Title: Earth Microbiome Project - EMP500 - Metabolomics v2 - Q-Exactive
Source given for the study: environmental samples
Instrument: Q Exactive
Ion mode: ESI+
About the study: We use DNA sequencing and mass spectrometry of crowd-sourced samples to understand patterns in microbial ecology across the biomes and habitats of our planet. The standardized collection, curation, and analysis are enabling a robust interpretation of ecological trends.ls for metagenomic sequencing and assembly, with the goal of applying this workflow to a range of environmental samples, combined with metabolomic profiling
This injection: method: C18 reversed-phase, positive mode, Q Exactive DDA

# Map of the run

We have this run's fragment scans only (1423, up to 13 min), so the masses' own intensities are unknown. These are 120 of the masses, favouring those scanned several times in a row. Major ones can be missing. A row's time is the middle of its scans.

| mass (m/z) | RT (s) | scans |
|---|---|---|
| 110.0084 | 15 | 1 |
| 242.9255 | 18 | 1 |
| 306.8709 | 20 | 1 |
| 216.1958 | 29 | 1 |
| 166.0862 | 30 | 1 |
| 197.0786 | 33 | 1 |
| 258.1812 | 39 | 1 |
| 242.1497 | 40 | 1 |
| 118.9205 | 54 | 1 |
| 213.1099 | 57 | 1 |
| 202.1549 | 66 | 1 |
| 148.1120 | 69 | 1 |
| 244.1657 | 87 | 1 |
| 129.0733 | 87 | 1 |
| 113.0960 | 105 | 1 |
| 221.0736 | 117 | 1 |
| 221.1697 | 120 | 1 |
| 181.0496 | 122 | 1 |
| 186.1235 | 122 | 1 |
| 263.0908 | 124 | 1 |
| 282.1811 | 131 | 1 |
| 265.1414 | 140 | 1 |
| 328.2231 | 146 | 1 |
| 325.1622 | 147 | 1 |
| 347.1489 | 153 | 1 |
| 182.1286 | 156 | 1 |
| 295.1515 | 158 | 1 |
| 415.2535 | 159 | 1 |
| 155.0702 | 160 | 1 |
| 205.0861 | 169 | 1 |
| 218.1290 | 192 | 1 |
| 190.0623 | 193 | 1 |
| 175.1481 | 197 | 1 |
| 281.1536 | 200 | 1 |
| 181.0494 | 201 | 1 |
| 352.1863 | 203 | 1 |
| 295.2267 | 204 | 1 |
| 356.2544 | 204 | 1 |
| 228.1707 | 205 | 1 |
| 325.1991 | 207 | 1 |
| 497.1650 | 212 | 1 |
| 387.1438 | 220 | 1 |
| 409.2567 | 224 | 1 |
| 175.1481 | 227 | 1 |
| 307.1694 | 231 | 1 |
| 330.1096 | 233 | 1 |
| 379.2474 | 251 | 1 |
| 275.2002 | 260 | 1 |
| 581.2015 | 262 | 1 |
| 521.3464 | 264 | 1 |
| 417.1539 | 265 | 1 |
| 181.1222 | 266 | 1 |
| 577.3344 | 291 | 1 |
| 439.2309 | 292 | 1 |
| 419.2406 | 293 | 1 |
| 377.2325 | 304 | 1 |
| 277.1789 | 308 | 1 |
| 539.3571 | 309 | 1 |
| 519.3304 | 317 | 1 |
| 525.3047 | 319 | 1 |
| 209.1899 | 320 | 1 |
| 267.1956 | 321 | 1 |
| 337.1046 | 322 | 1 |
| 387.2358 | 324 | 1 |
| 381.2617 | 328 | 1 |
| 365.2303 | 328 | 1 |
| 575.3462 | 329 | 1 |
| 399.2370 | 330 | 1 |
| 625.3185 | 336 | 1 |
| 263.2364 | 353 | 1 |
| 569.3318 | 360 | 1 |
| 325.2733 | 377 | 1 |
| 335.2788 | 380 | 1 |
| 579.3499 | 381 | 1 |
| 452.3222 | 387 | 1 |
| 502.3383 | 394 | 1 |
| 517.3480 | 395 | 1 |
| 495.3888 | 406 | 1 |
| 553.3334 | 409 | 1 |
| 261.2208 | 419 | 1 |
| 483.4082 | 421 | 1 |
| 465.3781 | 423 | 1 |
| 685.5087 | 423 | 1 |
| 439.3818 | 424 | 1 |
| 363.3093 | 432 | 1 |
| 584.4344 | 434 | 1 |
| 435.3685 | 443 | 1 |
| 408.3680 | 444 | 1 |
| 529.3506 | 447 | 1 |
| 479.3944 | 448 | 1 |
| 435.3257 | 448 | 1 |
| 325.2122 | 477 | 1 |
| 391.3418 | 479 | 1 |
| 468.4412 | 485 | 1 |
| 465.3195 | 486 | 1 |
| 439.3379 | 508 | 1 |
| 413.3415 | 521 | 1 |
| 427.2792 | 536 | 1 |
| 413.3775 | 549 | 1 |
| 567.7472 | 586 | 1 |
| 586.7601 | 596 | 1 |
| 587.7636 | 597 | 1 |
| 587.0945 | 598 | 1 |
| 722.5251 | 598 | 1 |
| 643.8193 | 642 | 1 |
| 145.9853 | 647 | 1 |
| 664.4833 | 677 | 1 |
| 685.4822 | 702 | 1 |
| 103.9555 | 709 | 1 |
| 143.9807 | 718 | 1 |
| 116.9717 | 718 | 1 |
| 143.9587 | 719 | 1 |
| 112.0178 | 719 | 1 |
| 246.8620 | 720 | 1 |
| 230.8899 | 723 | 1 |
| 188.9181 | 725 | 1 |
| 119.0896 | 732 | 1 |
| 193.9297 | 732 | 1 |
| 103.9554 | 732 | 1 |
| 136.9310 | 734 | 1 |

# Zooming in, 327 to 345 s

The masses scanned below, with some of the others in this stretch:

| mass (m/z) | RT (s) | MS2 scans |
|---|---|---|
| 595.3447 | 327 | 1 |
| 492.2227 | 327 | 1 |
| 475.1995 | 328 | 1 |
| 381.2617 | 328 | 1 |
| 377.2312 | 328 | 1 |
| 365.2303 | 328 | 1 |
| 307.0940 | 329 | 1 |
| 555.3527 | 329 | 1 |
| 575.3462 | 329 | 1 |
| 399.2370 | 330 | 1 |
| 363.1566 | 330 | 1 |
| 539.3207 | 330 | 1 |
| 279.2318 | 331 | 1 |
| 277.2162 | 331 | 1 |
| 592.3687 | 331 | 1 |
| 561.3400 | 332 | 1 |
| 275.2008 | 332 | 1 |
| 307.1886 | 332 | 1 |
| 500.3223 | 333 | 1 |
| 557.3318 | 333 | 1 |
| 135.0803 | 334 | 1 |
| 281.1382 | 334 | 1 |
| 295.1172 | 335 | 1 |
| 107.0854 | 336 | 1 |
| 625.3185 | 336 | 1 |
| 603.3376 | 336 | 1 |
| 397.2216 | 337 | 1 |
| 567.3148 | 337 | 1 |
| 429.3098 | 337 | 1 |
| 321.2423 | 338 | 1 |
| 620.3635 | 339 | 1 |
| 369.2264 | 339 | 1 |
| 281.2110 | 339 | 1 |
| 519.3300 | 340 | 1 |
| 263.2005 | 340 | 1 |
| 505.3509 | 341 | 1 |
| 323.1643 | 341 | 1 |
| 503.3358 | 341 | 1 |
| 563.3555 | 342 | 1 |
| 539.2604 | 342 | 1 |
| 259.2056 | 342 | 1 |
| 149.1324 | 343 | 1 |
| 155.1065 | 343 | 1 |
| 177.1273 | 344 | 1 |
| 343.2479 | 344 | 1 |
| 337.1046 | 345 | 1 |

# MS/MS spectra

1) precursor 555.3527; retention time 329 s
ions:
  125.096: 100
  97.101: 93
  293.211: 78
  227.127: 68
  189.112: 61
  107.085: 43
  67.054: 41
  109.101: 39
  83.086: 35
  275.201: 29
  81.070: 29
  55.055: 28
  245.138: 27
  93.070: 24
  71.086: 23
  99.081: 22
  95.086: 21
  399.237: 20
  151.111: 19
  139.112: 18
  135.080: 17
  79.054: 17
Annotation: Best ion formula, uncertain: C30H51O9+.
Fragment ions:
  m/z 399.237 C21H35O7+ (loss of C9H16O2)
  m/z 293.211 C18H29O3+
  m/z 275.201 C18H27O2+
  m/z 245.138 C12H21O5+
  m/z 227.127 C12H19O4+
  m/z 189.112 C9H17O4+
  m/z 151.111 C10H15O+
  m/z 139.112 C9H15O+
  m/z 135.080 C9H11O+
  m/z 125.096 C8H13O+
  m/z 109.101 C8H13+
  m/z 107.085 C8H11+
  m/z 99.081 C6H11O+
  m/z 97.101 C7H13+
  m/z 95.086 C7H11+
  m/z 93.070 C7H9+
  m/z 83.086 C6H11+
  m/z 81.070 C6H9+
  m/z 79.054 C6H7+
  m/z 71.086 C5H11+
  m/z 67.054 C5H7+
  m/z 55.055 C4H7+

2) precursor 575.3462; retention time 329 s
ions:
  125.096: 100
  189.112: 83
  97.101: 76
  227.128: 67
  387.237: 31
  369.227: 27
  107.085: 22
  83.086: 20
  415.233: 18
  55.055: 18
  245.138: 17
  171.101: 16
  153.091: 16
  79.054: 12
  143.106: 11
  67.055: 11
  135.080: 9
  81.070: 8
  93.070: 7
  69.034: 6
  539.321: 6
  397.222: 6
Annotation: By mass alone: 171.101 C9H15O3+, 153.091 C9H13O2+, 143.106 C8H15O2+, 135.080 C9H11O+, 125.096 C8H13O+, 107.085 C8H11+, 97.101 C7H13+, 93.070 C7H9+, 83.086 C6H11+, 81.070 C6H9+, 79.054 C6H7+, 69.034 C4H5O+, 67.055 C5H7+, 55.055 C4H7+. No formula scored well. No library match.

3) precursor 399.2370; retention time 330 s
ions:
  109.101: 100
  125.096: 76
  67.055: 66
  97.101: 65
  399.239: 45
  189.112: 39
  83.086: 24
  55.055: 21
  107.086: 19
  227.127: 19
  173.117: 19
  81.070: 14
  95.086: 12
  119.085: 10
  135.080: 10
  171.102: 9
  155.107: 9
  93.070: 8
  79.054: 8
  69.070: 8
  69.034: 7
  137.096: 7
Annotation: C21H35O7+; most likely C21H34O7 as [M+H]+. No structure assigned.
Fragment ions:
  m/z 399.239 C21H35O7+ precursor
  m/z 227.127 C12H19O4+ (loss of C9H16O3)
  m/z 189.112 C9H17O4+
  m/z 173.117 C9H17O3+
  m/z 171.102 C9H15O3+
  m/z 155.107 C9H15O2+
  m/z 137.096 C9H13O+
  m/z 135.080 C9H11O+
  m/z 125.096 C8H13O+
  m/z 119.085 C9H11+
  m/z 109.101 C8H13+
  m/z 107.086 C8H11+
  m/z 97.101 C7H13+
  m/z 95.086 C7H11+
  m/z 93.070 C7H9+
  m/z 83.086 C6H11+
  m/z 81.070 C6H9+
  m/z 79.054 C6H7+
  m/z 69.070 C5H9+
  m/z 69.034 C4H5O+
  m/z 67.055 C5H7+
  m/z 55.055 C4H7+

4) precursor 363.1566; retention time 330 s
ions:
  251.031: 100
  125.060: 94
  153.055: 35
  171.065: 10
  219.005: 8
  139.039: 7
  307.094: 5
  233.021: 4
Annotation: C16H28O7P+; most likely C16H27O7P as [M+H]+. No structure assigned. Class: Organic phosphoric acids and derivatives.
Fragment ions:
  m/z 307.094 C12H20O7P+ (loss of C4H8)
  m/z 251.031 C8H12O7P+ (loss of C8H16)
  m/z 219.005 C7H8O6P+ (loss of C9H20O)
  m/z 171.065 C8H11O4+ (loss of C8H17O3P)
  m/z 153.055 C8H9O3+
  m/z 139.039 C7H7O3+
  m/z 125.060 C7H9O2+

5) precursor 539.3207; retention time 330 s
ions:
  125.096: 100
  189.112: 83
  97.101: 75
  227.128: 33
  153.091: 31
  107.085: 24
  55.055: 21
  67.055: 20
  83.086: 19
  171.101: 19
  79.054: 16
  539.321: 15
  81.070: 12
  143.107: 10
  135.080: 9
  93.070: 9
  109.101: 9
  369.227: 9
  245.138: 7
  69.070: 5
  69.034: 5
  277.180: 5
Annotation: Best ion formula, uncertain: C29H47O9+. Another ion of the same compound would help confirm this.
Fragment ions:
  m/z 539.321 C29H47O9+ precursor
  m/z 369.227 C20H33O6+ (loss of C9H14O3)
  m/z 277.180 C17H25O3+
  m/z 245.138 C12H21O5+
  m/z 227.128 C12H19O4+
  m/z 189.112 C9H17O4+
  m/z 171.101 C9H15O3+
  m/z 153.091 C9H13O2+
  m/z 143.107 C8H15O2+
  m/z 135.080 C9H11O+
  m/z 125.096 C8H13O+
  m/z 109.101 C8H13+
  m/z 107.085 C8H11+
  m/z 97.101 C7H13+
  m/z 93.070 C7H9+
  m/z 83.086 C6H11+
  m/z 81.070 C6H9+
  m/z 79.054 C6H7+
  m/z 69.070 C5H9+
  m/z 69.034 C4H5O+
  m/z 67.055 C5H7+
  m/z 55.055 C4H7+

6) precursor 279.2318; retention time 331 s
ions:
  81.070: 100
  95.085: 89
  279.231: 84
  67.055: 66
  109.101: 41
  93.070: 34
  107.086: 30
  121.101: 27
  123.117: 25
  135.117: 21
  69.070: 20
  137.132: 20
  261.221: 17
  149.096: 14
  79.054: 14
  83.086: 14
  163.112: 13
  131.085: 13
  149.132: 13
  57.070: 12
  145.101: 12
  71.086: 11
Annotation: The ion is C18H31O2+.
Fragment ions:
  m/z 279.231 C18H31O2+ precursor
  m/z 261.221 C18H29O+ (loss of H2O)
  m/z 163.112 C11H15O+ (loss of C7H16O)
  m/z 149.132 C11H17+ (loss of C7H14O2)
  m/z 149.096 C10H13O+ (loss of C8H18O)
  m/z 145.101 C11H13+
  m/z 137.132 C10H17+ (loss of C8H14O2)
  m/z 135.117 C10H15+ (loss of C8H16O2)
  m/z 131.085 C10H11+
  m/z 123.117 C9H15+ (loss of C9H16O2)
  m/z 121.101 C9H13+ (loss of C9H18O2)
  m/z 109.101 C8H13+ (loss of C10H18O2)
  m/z 107.086 C8H11+ (loss of C10H20O2)
  m/z 95.085 C7H11+ (loss of C11H20O2)
  m/z 93.070 C7H9+ (loss of C11H22O2)
  m/z 83.086 C6H11+ (loss of C12H20O2)
  m/z 81.070 C6H9+ (loss of C12H22O2)
  m/z 79.054 C6H7+
  m/z 71.086 C5H11+
  m/z 69.070 C5H9+
  m/z 67.055 C5H7+
  m/z 57.070 C4H9+

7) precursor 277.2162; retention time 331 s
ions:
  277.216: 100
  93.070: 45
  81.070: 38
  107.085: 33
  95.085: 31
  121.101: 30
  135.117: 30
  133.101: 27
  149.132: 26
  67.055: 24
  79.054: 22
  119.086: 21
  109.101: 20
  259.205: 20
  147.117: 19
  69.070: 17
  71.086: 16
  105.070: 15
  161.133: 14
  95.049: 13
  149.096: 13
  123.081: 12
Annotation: The ion is C18H29O2+.
Fragment ions:
  m/z 277.216 C18H29O2+ precursor
  m/z 259.205 C18H27O+ (loss of H2O)
  m/z 161.133 C12H17+ (loss of C6H12O2)
  m/z 149.132 C11H17+ (loss of C7H12O2)
  m/z 149.096 C10H13O+ (loss of C8H16O)
  m/z 147.117 C11H15+ (loss of C7H14O2)
  m/z 135.117 C10H15+ (loss of C8H14O2)
  m/z 133.101 C10H13+ (loss of C8H16O2)
  m/z 123.081 C8H11O+ (loss of C10H18O)
  m/z 121.101 C9H13+ (loss of C9H16O2)
  m/z 119.086 C9H11+ (loss of C9H18O2)
  m/z 109.101 C8H13+ (loss of C10H16O2)
  m/z 107.085 C8H11+ (loss of C10H18O2)
  m/z 105.070 C8H9+ (loss of C10H20O2)
  m/z 95.085 C7H11+ (loss of C11H18O2)
  m/z 95.049 C6H7O+ (loss of C12H22O)
  m/z 93.070 C7H9+ (loss of C11H20O2)
  m/z 81.070 C6H9+ (loss of C12H20O2)
  m/z 79.054 C6H7+ (loss of C12H22O2)
  m/z 71.086 C5H11+
  m/z 69.070 C5H9+
  m/z 67.055 C5H7+

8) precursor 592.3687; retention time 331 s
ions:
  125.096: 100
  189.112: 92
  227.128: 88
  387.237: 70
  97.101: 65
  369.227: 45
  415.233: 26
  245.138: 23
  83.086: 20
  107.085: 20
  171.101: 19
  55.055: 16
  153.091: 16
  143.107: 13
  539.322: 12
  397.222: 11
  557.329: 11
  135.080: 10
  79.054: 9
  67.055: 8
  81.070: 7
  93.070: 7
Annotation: C29H54NO11+; most likely C29H50O11 as [M+NH4]+. No structure assigned.
Fragment ions:
  m/z 539.322 C29H47O9+ (loss of 2 H2O + NH3)
  m/z 415.233 C21H35O8+ (loss of C8H19NO3)
  m/z 387.237 C20H35O7+
  m/z 369.227 C20H33O6+
  m/z 245.138 C12H21O5+
  m/z 227.128 C12H19O4+
  m/z 189.112 C9H17O4+
  m/z 171.101 C9H15O3+
  m/z 153.091 C9H13O2+
  m/z 143.107 C8H15O2+
  m/z 135.080 C9H11O+
  m/z 125.096 C8H13O+
  m/z 107.085 C8H11+
  m/z 97.101 C7H13+
  m/z 93.070 C7H9+
  m/z 83.086 C6H11+
  m/z 81.070 C6H9+
  m/z 79.054 C6H7+
  m/z 67.055 C5H7+
  m/z 55.055 C4H7+

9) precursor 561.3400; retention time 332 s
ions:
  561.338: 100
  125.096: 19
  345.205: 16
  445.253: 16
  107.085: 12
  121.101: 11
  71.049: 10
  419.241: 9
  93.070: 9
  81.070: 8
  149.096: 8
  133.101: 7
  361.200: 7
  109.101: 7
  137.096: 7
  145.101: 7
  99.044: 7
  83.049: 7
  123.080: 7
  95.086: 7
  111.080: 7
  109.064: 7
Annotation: C30H50NaO8+; most likely C30H50O8 as [M+Na]+. No structure assigned.
Fragment ions:
  m/z 561.338 C30H50NaO8+ precursor
  m/z 419.241 C22H36NaO6+ (loss of C8H14O2)
  m/z 361.200 C21H29O5+
  m/z 345.205 C19H30NaO4+
  m/z 149.096 C10H13O+
  m/z 145.101 C11H13+
  m/z 137.096 C9H13O+
  m/z 133.101 C10H13+
  m/z 125.096 C8H13O+
  m/z 123.080 C8H11O+
  m/z 121.101 C9H13+
  m/z 111.080 C7H11O+
  m/z 109.101 C8H13+
  m/z 109.064 C7H9O+
  m/z 107.085 C8H11+
  m/z 99.044 C5H7O2+
  m/z 95.086 C7H11+
  m/z 93.070 C7H9+
  m/z 83.049 C5H7O+
  m/z 81.070 C6H9+
  m/z 71.049 C4H7O+

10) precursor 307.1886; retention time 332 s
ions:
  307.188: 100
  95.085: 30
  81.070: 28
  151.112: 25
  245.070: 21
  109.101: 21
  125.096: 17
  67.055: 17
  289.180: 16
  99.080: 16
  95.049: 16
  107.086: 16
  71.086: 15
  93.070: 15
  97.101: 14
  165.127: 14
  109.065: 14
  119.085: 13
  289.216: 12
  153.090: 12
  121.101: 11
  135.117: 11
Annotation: By mass alone: 151.112 C10H15O+, 135.117 C10H15+, 125.096 C8H13O+, 121.101 C9H13+, 119.085 C9H11+, 109.101 C8H13+, 109.065 C7H9O+, 107.086 C8H11+, 99.080 C6H11O+, 97.101 C7H13+, 95.085 C7H11+, 95.049 C6H7O+, 93.070 C7H9+, 81.070 C6H9+, 71.086 C5H11+, 67.055 C5H7+. No formula scored well. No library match.

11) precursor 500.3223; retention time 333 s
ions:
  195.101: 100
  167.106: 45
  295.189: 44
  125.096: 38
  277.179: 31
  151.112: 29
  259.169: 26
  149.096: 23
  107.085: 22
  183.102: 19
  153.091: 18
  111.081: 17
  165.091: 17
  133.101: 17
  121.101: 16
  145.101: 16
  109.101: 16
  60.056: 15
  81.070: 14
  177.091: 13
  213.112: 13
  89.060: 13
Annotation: C26H46NO8+; most likely C26H42O8 as [M+NH4]+. No structure assigned. This scan alone may not settle the call.
Fragment ions:
  m/z 295.189 C17H27O4+
  m/z 277.179 C17H25O3+
  m/z 259.169 C17H23O2+
  m/z 213.112 C11H17O4+
  m/z 195.101 C11H15O3+
  m/z 183.102 C10H15O3+
  m/z 177.091 C11H13O2+
  m/z 167.106 C10H15O2+
  m/z 165.091 C10H13O2+
  m/z 153.091 C9H13O2+
  m/z 151.112 C10H15O+
  m/z 149.096 C10H13O+
  m/z 145.101 C11H13+
  m/z 133.101 C10H13+
  m/z 125.096 C8H13O+
  m/z 121.101 C9H13+
  m/z 111.081 C7H11O+
  m/z 109.101 C8H13+
  m/z 107.085 C8H11+
  m/z 89.060 C4H9O2+
  m/z 81.070 C6H9+

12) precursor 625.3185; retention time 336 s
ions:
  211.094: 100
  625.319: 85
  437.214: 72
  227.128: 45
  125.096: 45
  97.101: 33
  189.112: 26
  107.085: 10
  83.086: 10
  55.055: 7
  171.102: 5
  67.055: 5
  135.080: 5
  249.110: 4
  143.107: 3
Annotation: Best ion formula, uncertain: C30H50NaO12+.
Fragment ions:
  m/z 625.319 C30H50NaO12+ precursor
  m/z 437.214 C21H34NaO8+ (loss of C9H16O4)
  m/z 249.110 C12H18NaO4+
  m/z 227.128 C12H19O4+
  m/z 211.094 C9H16NaO4+
  m/z 189.112 C9H17O4+
  m/z 171.102 C9H15O3+
  m/z 135.080 C9H11O+
  m/z 125.096 C8H13O+
  m/z 107.085 C8H11+
  m/z 97.101 C7H13+
  m/z 83.086 C6H11+
  m/z 67.055 C5H7+
  m/z 55.055 C4H7+

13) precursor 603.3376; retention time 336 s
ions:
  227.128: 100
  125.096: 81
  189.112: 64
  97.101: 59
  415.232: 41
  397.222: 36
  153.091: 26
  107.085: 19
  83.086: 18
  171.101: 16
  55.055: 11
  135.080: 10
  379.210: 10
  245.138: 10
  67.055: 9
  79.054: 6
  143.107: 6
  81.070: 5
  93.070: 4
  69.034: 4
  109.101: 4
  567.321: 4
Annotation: Best ion formula, uncertain: C30H51O12+.
Fragment ions:
  m/z 415.232 C21H35O8+ (loss of C9H16O4)
  m/z 397.222 C21H33O7+
  m/z 379.210 C21H31O6+
  m/z 245.138 C12H21O5+
  m/z 227.128 C12H19O4+
  m/z 189.112 C9H17O4+
  m/z 171.101 C9H15O3+
  m/z 153.091 C9H13O2+
  m/z 143.107 C8H15O2+
  m/z 135.080 C9H11O+
  m/z 125.096 C8H13O+
  m/z 109.101 C8H13+
  m/z 107.085 C8H11+
  m/z 97.101 C7H13+
  m/z 93.070 C7H9+
  m/z 83.086 C6H11+
  m/z 81.070 C6H9+
  m/z 79.054 C6H7+
  m/z 69.034 C4H5O+
  m/z 67.055 C5H7+
  m/z 55.055 C4H7+

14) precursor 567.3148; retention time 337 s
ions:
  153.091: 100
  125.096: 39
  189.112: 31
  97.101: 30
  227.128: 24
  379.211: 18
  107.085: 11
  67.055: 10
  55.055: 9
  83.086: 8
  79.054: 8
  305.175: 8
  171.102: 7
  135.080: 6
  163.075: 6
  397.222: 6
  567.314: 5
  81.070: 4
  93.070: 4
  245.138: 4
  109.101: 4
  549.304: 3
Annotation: Best ion formula, uncertain: C30H47O10+. Another ion of the same compound would help confirm this.
Fragment ions:
  m/z 567.314 C30H47O10+ precursor
  m/z 397.222 C21H33O7+ (loss of C9H14O3)
  m/z 379.211 C21H31O6+ (loss of C9H16O4)
  m/z 305.175 C18H25O4+
  m/z 227.128 C12H19O4+
  m/z 189.112 C9H17O4+
  m/z 171.102 C9H15O3+
  m/z 163.075 C10H11O2+
  m/z 153.091 C9H13O2+
  m/z 135.080 C9H11O+
  m/z 125.096 C8H13O+
  m/z 107.085 C8H11+
  m/z 97.101 C7H13+
  m/z 93.070 C7H9+
  m/z 83.086 C6H11+
  m/z 81.070 C6H9+
  m/z 79.054 C6H7+
  m/z 67.055 C5H7+
  m/z 55.055 C4H7+

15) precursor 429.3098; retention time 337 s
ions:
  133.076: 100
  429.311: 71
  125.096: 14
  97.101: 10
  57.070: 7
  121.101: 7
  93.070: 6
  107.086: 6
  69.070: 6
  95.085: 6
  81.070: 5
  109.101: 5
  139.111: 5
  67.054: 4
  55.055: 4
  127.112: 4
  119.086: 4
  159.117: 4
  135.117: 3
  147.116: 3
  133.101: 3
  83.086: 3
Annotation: Best ion formula, uncertain: C26H41N2O3+. This scan alone may not settle the call.
Fragment ions:
  m/z 429.311 C26H41N2O3+ precursor
  m/z 139.111 C9H15O+
  m/z 133.076 C8H9N2+
  m/z 125.096 C8H13O+
  m/z 121.101 C9H13+
  m/z 109.101 C8H13+
  m/z 107.086 C8H11+
  m/z 97.101 C7H13+
  m/z 95.085 C7H11+
  m/z 93.070 C7H9+
  m/z 81.070 C6H9+
  m/z 69.070 C5H9+
  m/z 67.054 C5H7+
  m/z 57.070 C4H9+

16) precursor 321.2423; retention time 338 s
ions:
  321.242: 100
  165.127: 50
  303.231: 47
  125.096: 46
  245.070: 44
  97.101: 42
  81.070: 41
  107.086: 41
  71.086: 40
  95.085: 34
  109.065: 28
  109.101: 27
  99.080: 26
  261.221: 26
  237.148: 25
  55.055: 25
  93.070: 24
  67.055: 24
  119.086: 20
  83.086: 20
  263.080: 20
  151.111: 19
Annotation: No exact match. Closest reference: FA 18:3;O2 ([M+H-H2O]+ 293.2111), shifted by +28.0313 (+C2H4). (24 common, 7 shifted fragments) Ion formula C20H33O3+. The scaffold is a hypothesis.
Fragment ions:
  m/z 321.242 C20H33O3+ precursor
  m/z 303.231 C20H31O2+ (loss of H2O)
  m/z 165.127 C11H17O+ (loss of C9H16O2)
  m/z 151.111 C10H15O+ (loss of C10H18O2)
  m/z 125.096 C8H13O+ (loss of C12H20O2)
  m/z 119.086 C9H11+
  m/z 109.101 C8H13+
  m/z 109.065 C7H9O+
  m/z 107.086 C8H11+
  m/z 99.080 C6H11O+
  m/z 97.101 C7H13+
  m/z 95.085 C7H11+
  m/z 93.070 C7H9+
  m/z 83.086 C6H11+
  m/z 81.070 C6H9+
  m/z 67.055 C5H7+
  m/z 55.055 C4H7+

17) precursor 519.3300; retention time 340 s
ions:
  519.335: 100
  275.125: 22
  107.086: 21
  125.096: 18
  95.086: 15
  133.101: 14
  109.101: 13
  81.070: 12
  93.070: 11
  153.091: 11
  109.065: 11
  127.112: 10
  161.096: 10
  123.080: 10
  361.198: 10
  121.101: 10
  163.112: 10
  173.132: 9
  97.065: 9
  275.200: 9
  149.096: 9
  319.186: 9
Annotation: By mass alone: 153.091 C9H13O2+, 149.096 C10H13O+, 133.101 C10H13+, 127.112 C8H15O+, 125.096 C8H13O+, 123.080 C8H11O+, 121.101 C9H13+, 109.101 C8H13+, 109.065 C7H9O+, 107.086 C8H11+, 97.065 C6H9O+, 95.086 C7H11+, 93.070 C7H9+, 81.070 C6H9+. Ranked ion formulas (unconfirmed): C28H48NaO7+ 0.10. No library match.

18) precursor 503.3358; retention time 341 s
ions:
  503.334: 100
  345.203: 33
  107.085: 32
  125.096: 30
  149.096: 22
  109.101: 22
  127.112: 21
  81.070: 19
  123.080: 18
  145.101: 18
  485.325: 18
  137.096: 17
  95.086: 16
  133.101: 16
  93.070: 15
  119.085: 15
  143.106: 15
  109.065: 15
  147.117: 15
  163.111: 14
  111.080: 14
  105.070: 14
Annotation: The ion is C30H47O6+. Another ion of the same compound would help confirm this.
Fragment ions:
  m/z 503.334 C30H47O6+ precursor
  m/z 485.325 C30H45O5+ (loss of H2O)
  m/z 163.111 C11H15O+
  m/z 149.096 C10H13O+
  m/z 147.117 C11H15+
  m/z 145.101 C11H13+
  m/z 143.106 C8H15O2+
  m/z 137.096 C9H13O+
  m/z 133.101 C10H13+
  m/z 127.112 C8H15O+
  m/z 125.096 C8H13O+
  m/z 123.080 C8H11O+
  m/z 119.085 C9H11+
  m/z 111.080 C7H11O+
  m/z 109.101 C8H13+
  m/z 109.065 C7H9O+
  m/z 107.085 C8H11+
  m/z 105.070 C8H9+
  m/z 95.086 C7H11+
  m/z 93.070 C7H9+
  m/z 81.070 C6H9+

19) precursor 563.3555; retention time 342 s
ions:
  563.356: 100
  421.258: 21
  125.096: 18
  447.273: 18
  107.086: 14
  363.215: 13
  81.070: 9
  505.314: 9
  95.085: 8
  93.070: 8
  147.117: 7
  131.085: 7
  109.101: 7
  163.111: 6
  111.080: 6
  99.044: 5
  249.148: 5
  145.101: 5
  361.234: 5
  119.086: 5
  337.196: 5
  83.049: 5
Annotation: C30H52NaO8+; most likely C30H52O8 as [M+Na]+. No structure assigned. This scan alone may not settle the call.
Fragment ions:
  m/z 563.356 C30H52NaO8+ precursor
  m/z 505.314 C27H46NaO7+ (loss of C3H6O)
  m/z 421.258 C24H37O6+
  m/z 363.215 C19H32NaO5+
  m/z 361.234 C20H34NaO4+
  m/z 249.148 C15H21O3+
  m/z 163.111 C11H15O+
  m/z 147.117 C11H15+
  m/z 145.101 C11H13+
  m/z 131.085 C10H11+
  m/z 125.096 C8H13O+
  m/z 119.086 C9H11+
  m/z 111.080 C7H11O+
  m/z 109.101 C8H13+
  m/z 107.086 C8H11+
  m/z 99.044 C5H7O2+
  m/z 95.085 C7H11+
  m/z 93.070 C7H9+
  m/z 83.049 C5H7O+
  m/z 81.070 C6H9+

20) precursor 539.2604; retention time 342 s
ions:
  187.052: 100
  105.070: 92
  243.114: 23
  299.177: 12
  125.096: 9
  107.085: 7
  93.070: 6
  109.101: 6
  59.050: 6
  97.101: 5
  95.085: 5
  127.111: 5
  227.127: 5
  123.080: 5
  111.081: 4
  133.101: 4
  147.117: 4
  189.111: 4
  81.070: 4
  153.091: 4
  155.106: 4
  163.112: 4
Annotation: By mass alone: 125.096 C8H13O+, 109.101 C8H13+, 107.085 C8H11+, 105.070 C8H9+, 97.101 C7H13+, 95.085 C7H11+, 93.070 C7H9+, 59.050 C3H7O+. Ranked ion formulas (unconfirmed): C24H44O11P+ 0.22. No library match.

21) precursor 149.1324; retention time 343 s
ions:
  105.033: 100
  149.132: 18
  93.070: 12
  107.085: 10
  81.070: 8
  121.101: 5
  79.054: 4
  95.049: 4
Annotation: The ion is C11H17+.

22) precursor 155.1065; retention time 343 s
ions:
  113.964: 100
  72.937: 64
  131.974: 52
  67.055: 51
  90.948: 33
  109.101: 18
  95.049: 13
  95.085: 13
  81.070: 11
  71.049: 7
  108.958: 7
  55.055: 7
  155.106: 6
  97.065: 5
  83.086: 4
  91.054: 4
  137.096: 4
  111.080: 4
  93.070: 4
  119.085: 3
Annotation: C9H15O2+; most likely C9H14O2 as [M+H]+. No structure assigned. Much of the strong signal is not assigned to this ion.

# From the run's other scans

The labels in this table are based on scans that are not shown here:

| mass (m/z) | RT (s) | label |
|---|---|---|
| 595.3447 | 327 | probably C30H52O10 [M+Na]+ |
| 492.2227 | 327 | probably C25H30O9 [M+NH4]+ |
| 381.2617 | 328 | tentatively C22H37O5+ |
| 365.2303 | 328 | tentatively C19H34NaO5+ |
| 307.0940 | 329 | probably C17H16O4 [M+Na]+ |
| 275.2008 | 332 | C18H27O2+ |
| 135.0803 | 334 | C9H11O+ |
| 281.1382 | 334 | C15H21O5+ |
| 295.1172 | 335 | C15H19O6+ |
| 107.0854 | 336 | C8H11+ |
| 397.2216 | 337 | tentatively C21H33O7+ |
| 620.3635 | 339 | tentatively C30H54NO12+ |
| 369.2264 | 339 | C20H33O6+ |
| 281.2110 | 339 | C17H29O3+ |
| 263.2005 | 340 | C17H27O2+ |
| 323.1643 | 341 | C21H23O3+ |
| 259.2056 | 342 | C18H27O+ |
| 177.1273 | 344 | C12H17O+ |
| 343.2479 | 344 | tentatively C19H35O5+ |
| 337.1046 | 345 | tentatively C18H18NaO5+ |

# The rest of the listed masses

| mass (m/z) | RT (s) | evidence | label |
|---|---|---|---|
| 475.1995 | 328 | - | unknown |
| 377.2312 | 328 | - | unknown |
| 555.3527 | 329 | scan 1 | tentatively C30H51O9+ |
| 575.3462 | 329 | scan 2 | unknown |
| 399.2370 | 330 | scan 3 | probably C21H34O7 [M+H]+ |
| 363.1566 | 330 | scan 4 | probably C16H27O7P [M+H]+ |
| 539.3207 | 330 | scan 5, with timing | probably [M+H-2H2O]+ of the molecule that gives 592.3687 (C29H50O11) |
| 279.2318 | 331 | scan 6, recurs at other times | C18H31O2+ (perhaps background, or a peak's tail) |
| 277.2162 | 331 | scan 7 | C18H29O2+ |
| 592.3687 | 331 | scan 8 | probably C29H50O11 [M+NH4]+ |
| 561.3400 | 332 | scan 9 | probably C30H50O8 [M+Na]+ |
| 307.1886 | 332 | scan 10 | unknown |
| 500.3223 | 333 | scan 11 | probably C26H42O8 [M+NH4]+ |
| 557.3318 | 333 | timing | probably [M+H-H2O]+ of the molecule that gives 592.3687 (C29H50O11) |
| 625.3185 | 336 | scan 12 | tentatively C30H50NaO12+ |
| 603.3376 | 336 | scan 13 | tentatively C30H51O12+ |
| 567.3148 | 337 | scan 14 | tentatively C30H47O10+ |
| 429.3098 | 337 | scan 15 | tentatively C26H41N2O3+ |
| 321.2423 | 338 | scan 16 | C20H33O3+ |
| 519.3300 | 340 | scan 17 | unknown |
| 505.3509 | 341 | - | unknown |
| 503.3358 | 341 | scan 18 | probably C30H47O6+ |
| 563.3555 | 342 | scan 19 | probably C30H52O8 [M+Na]+ |
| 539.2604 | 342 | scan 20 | unknown |
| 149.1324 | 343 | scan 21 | probably C11H17+ |
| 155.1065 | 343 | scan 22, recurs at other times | probably C9H14O2 [M+H]+ (the spectrum may be mixed) (perhaps background, or a peak's tail) |

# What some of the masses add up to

- At 331 s, 3 masses probably come from one molecule, C29H50O11: 592.3687 [M+NH4]+, 557.3318 [M+H-H2O]+ and 539.3207 [M+H-2H2O]+.